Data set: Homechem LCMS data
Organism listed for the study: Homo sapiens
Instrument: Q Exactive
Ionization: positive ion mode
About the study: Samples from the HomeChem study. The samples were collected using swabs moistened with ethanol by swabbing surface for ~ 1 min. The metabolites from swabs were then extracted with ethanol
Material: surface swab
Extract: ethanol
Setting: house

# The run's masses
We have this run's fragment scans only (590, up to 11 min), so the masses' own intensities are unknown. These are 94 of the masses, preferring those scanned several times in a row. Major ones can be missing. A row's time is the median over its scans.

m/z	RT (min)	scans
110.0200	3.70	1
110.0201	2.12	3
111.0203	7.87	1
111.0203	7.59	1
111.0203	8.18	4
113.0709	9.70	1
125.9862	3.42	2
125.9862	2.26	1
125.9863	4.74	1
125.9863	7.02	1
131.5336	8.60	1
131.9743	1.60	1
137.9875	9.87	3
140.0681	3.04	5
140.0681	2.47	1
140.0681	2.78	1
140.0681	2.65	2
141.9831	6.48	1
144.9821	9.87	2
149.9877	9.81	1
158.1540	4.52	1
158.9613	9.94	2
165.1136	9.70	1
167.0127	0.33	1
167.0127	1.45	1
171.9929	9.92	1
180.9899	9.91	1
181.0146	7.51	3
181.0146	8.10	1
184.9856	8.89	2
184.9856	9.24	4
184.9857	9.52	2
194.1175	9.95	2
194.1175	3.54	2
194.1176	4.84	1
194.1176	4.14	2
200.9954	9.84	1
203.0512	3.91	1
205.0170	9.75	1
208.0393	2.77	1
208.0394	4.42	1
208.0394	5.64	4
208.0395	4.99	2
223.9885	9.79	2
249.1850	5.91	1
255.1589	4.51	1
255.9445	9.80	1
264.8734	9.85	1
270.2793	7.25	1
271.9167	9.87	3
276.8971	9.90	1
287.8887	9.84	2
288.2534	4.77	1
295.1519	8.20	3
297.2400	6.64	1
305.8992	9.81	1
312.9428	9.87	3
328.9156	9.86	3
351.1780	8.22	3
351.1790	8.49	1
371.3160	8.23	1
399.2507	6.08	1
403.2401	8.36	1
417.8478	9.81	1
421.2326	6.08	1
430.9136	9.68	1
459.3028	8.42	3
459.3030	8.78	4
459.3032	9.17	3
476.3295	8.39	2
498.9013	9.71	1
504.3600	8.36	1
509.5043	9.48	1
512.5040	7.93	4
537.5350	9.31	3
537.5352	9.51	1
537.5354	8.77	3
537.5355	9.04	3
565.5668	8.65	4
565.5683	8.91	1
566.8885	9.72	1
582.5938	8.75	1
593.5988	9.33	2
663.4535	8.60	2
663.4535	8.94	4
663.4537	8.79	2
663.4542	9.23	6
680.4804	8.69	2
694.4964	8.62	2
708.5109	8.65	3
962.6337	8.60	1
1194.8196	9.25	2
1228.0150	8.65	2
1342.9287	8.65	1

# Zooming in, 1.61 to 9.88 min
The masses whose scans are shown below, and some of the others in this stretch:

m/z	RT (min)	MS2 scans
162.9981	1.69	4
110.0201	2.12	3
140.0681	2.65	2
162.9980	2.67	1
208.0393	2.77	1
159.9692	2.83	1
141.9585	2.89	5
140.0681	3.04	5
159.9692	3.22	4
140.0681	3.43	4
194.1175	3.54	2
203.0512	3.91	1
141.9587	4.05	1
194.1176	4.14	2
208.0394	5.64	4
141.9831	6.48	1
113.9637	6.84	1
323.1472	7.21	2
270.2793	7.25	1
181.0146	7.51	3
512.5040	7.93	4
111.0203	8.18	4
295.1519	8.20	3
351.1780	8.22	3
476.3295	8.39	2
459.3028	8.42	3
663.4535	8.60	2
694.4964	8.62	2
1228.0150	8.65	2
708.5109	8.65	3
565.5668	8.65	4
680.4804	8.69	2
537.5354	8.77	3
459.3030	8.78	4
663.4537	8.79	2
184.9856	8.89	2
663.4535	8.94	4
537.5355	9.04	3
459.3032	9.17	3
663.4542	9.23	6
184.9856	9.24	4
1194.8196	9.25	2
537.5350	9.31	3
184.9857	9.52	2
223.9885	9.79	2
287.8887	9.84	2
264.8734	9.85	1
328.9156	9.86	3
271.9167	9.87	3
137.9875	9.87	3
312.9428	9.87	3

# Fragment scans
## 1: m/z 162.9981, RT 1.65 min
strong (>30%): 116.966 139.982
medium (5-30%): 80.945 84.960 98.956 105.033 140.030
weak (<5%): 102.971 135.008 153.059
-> Likely inorganic or metal-containing ion. (p = 0.80)

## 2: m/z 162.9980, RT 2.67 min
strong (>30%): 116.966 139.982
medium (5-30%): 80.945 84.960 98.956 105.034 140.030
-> Likely inorganic or metal-containing ion. (p = 0.80)

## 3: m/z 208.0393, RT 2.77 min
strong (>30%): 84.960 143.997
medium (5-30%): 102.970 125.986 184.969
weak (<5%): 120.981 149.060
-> Likely calcium adduct ion: CaC7H10N3O2+. (p = 0.80)

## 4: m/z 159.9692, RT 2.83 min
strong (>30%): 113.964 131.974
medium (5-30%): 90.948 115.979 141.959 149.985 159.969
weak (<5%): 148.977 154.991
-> Likely inorganic or metal-containing ion. (p = 0.80)

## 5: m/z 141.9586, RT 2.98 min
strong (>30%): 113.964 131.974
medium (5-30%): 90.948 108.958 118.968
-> Likely inorganic or metal-containing ion. (p = 0.80)

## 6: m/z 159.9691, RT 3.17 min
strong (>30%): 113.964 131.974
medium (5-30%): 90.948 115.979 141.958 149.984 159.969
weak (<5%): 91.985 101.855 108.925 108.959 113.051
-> Likely inorganic or metal-containing ion. (p = 0.80)

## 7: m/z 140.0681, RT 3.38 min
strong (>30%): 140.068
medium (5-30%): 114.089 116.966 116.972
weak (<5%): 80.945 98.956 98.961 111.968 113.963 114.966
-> Likely inorganic or metal-containing ion. (p = 0.80)

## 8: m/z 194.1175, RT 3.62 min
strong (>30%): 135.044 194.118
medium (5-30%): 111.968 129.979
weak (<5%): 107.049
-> Tentatively (4-carboxyphenyl)methyl-trimethylazanium, C[N+](C)(C)Cc1ccc(C(=O)O)cc1 or a related isomer (C11H16NO2, [M]+). (p = 0.52).
Annotated peaks: 194.118: C11H16NO2+ (precursor); 135.044: C8H7O2+ loss of C3H9N; 107.049: C7H7O+ loss of C4H9NO
Ranked candidates for C11H16NO2 [M]+: (4-carboxyphenyl)methyl-trimethylazanium, C[N+](C)(C)Cc1ccc(C(=O)O)cc1: 0.34; (3-carboxyphenyl)methyl-trimethylazanium, C[N+](C)(C)Cc1cccc(C(=O)O)c1: 0.06; none of these: 0.60

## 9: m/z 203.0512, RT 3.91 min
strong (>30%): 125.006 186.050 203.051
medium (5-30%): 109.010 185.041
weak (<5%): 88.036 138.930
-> Precursor loses H2O to 185.041. Candidate ion formulas, none certain: C12H11OS+, score 0.76. The first would be C12H10OS as [M+H]+. If C12H11OS+: peaks explained: 125.006 C6H5OS+, 109.010 C6H5S+.

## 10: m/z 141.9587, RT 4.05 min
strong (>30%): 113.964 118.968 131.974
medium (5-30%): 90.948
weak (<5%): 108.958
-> Likely inorganic or metal-containing ion. (p = 0.80)

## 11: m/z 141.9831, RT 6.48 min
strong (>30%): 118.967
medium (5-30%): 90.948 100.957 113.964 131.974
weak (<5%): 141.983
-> Likely inorganic or metal-containing ion. (p = 0.80)

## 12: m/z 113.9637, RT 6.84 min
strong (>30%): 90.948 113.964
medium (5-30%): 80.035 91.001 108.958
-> Likely inorganic or metal-containing ion. (p = 0.65)

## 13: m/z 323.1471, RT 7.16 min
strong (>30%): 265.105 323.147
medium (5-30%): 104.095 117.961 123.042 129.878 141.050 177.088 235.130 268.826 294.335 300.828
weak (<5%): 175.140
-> Ion formula probably C15H24NaO6+. This scan alone may not settle the call. (p = 0.87).
Annotated peaks: 323.147: C15H24NaO6+ (precursor); 265.105: C12H18NaO5+ loss of C3H6O; 235.130: C12H20NaO3+ loss of C3H4O3; 177.088: C9H14NaO2+ loss of C6H10O4; 123.042: C5H8NaO2+

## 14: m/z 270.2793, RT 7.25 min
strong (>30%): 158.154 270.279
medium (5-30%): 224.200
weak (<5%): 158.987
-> Likely formula C17H35NO ([M+H]+, ion C17H36NO+). (p = 0.73).
Annotated peaks: 270.279: C17H36NO+ (precursor); 158.154: C9H20NO+ loss of C8H16

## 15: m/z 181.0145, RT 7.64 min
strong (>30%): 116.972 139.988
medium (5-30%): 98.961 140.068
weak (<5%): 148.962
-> Likely inorganic or metal-containing ion. (p = 0.80)

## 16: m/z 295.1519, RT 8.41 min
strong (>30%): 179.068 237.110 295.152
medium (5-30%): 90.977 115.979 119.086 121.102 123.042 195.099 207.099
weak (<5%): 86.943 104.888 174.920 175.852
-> Likely formula C14H24O5 ([M+Na]+, ion C14H24NaO5+). (p = 0.80).
Annotated peaks: 295.152: C14H24NaO5+ (precursor); 237.110: C11H18NaO4+ loss of C3H6O; 207.099: C10H16NaO3+ loss of C4H8O2; 195.099: C9H16NaO3+ loss of C5H8O2; 179.068: C8H12NaO3+ loss of C6H12O2; 123.042: C5H8NaO2+ loss of C9H16O3; 121.102: C9H13+ loss of C5H11NaO5; 119.086: C9H11+
Ranked candidates for C14H24O5 [M+Na]+: CC(CC1COC(C)(C)O1)C1OC(C)(C)OC1C=O: 0.10; CC=CC1OC(C)(C)OC1C(O)C1COC(C)(C)O1: 0.05; none of these: 0.85

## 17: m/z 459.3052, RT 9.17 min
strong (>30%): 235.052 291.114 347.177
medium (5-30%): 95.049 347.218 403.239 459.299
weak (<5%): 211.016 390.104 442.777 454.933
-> Likely formula C28H43O3P ([M+H]+, ion C28H44O3P+). (p = 0.89). Likely class: Benzene and substituted derivatives.
Annotated peaks: 459.299: C28H44O3P+ (precursor); 403.239: C24H36O3P+ loss of C4H8; 347.177: C20H28O3P+ loss of C8H16; 291.114: C16H20O3P+ loss of C12H24; 235.052: C12H12O3P+
Ranked candidates for C28H43O3P [M+H]+: bis(2,4-ditert-butylphenyl) hydrogen phosphite, CC(C)(C)c1ccc(OP(O)Oc2ccc(C(C)(C)C)cc2C(C)(C)C)c(C(C)(C)C)c1: 0.49; bis(3,5-ditert-butylphenyl) hydrogen phosphite, CC(C)(C)c1cc(OP(O)Oc2cc(C(C)(C)C)cc(C(C)(C)C)c2)cc(C(C)(C)C)c1: 0.03; bis(3,4-ditert-butylphenyl) hydrogen phosphite, CC(C)(C)c1ccc(OP(O)Oc2ccc(C(C)(C)C)c(C(C)(C)C)c2)cc1C(C)(C)C: 0.03; none of these: 0.45

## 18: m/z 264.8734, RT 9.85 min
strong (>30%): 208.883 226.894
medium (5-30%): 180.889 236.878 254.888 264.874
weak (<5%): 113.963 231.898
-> Likely inorganic or metal-containing ion. (p = 0.80)

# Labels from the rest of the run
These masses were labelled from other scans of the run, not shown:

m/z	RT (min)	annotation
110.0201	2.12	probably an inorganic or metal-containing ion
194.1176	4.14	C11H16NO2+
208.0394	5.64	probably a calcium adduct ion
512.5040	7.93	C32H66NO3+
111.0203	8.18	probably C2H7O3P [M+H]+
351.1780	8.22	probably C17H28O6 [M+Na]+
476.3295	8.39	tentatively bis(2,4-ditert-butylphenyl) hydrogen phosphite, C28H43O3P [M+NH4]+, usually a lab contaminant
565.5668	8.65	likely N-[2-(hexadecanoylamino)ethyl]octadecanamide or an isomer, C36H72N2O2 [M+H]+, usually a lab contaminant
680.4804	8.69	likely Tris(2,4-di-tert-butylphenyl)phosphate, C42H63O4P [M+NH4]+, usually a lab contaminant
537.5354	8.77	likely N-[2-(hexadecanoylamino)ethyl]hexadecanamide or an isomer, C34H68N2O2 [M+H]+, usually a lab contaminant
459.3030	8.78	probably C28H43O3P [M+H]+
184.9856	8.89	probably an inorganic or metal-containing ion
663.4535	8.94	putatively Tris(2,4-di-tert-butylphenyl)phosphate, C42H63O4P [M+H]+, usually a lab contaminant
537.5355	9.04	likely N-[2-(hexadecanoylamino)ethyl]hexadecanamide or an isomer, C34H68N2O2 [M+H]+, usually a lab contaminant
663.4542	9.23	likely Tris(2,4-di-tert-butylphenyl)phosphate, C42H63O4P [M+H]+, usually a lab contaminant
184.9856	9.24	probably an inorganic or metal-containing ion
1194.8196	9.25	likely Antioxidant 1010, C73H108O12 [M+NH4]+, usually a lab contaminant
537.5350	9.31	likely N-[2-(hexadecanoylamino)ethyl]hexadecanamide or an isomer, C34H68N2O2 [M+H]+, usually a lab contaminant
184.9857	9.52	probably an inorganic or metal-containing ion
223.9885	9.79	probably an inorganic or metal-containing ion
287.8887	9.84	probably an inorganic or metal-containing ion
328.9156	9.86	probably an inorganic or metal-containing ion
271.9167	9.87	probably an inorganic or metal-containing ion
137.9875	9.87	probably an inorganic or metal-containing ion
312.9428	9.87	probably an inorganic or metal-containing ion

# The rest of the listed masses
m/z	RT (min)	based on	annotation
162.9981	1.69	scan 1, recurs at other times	probably an inorganic or metal-containing ion (perhaps background, or a peak's tail)
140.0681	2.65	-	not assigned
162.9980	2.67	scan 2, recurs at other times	probably an inorganic or metal-containing ion (perhaps background, or a peak's tail)
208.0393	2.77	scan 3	probably a calcium adduct ion
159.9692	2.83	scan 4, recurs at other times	probably an inorganic or metal-containing ion (perhaps background, or a peak's tail)
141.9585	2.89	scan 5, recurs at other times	probably an inorganic or metal-containing ion (perhaps background, or a peak's tail)
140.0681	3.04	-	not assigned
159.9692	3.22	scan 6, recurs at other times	probably an inorganic or metal-containing ion (perhaps background, or a peak's tail)
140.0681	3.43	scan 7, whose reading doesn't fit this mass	not assigned
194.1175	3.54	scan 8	tentatively (4-carboxyphenyl)methyl-trimethylazanium or an isomer, C11H16NO2 [M]+, usually a lab contaminant
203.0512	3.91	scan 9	not assigned
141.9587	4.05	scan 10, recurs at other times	probably an inorganic or metal-containing ion (perhaps background, or a peak's tail)
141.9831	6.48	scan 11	probably an inorganic or metal-containing ion
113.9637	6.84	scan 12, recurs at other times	probably an inorganic or metal-containing ion (perhaps background, or a peak's tail)
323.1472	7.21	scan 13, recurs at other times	tentatively C15H24NaO6+ (perhaps background, or a peak's tail)
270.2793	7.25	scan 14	probably C17H35NO [M+H]+
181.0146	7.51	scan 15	probably an inorganic or metal-containing ion
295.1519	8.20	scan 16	probably C14H24O5 [M+Na]+
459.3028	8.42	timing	probably [M+H]+ of the molecule that gives 476.3295 (C28H43O3P), usually a lab contaminant
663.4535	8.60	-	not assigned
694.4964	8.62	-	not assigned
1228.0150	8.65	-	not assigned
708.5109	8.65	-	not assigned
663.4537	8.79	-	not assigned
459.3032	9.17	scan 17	probably C28H43O3P [M+H]+
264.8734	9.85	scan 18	probably an inorganic or metal-containing ion

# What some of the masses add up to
- At 8.39 min, 2 masses probably come from one molecule, tentatively bis(2,4-ditert-butylphenyl) hydrogen phosphite (C28H43O3P), usually a lab contaminant: 476.3295 [M+NH4]+ and 459.3028 [M+H]+.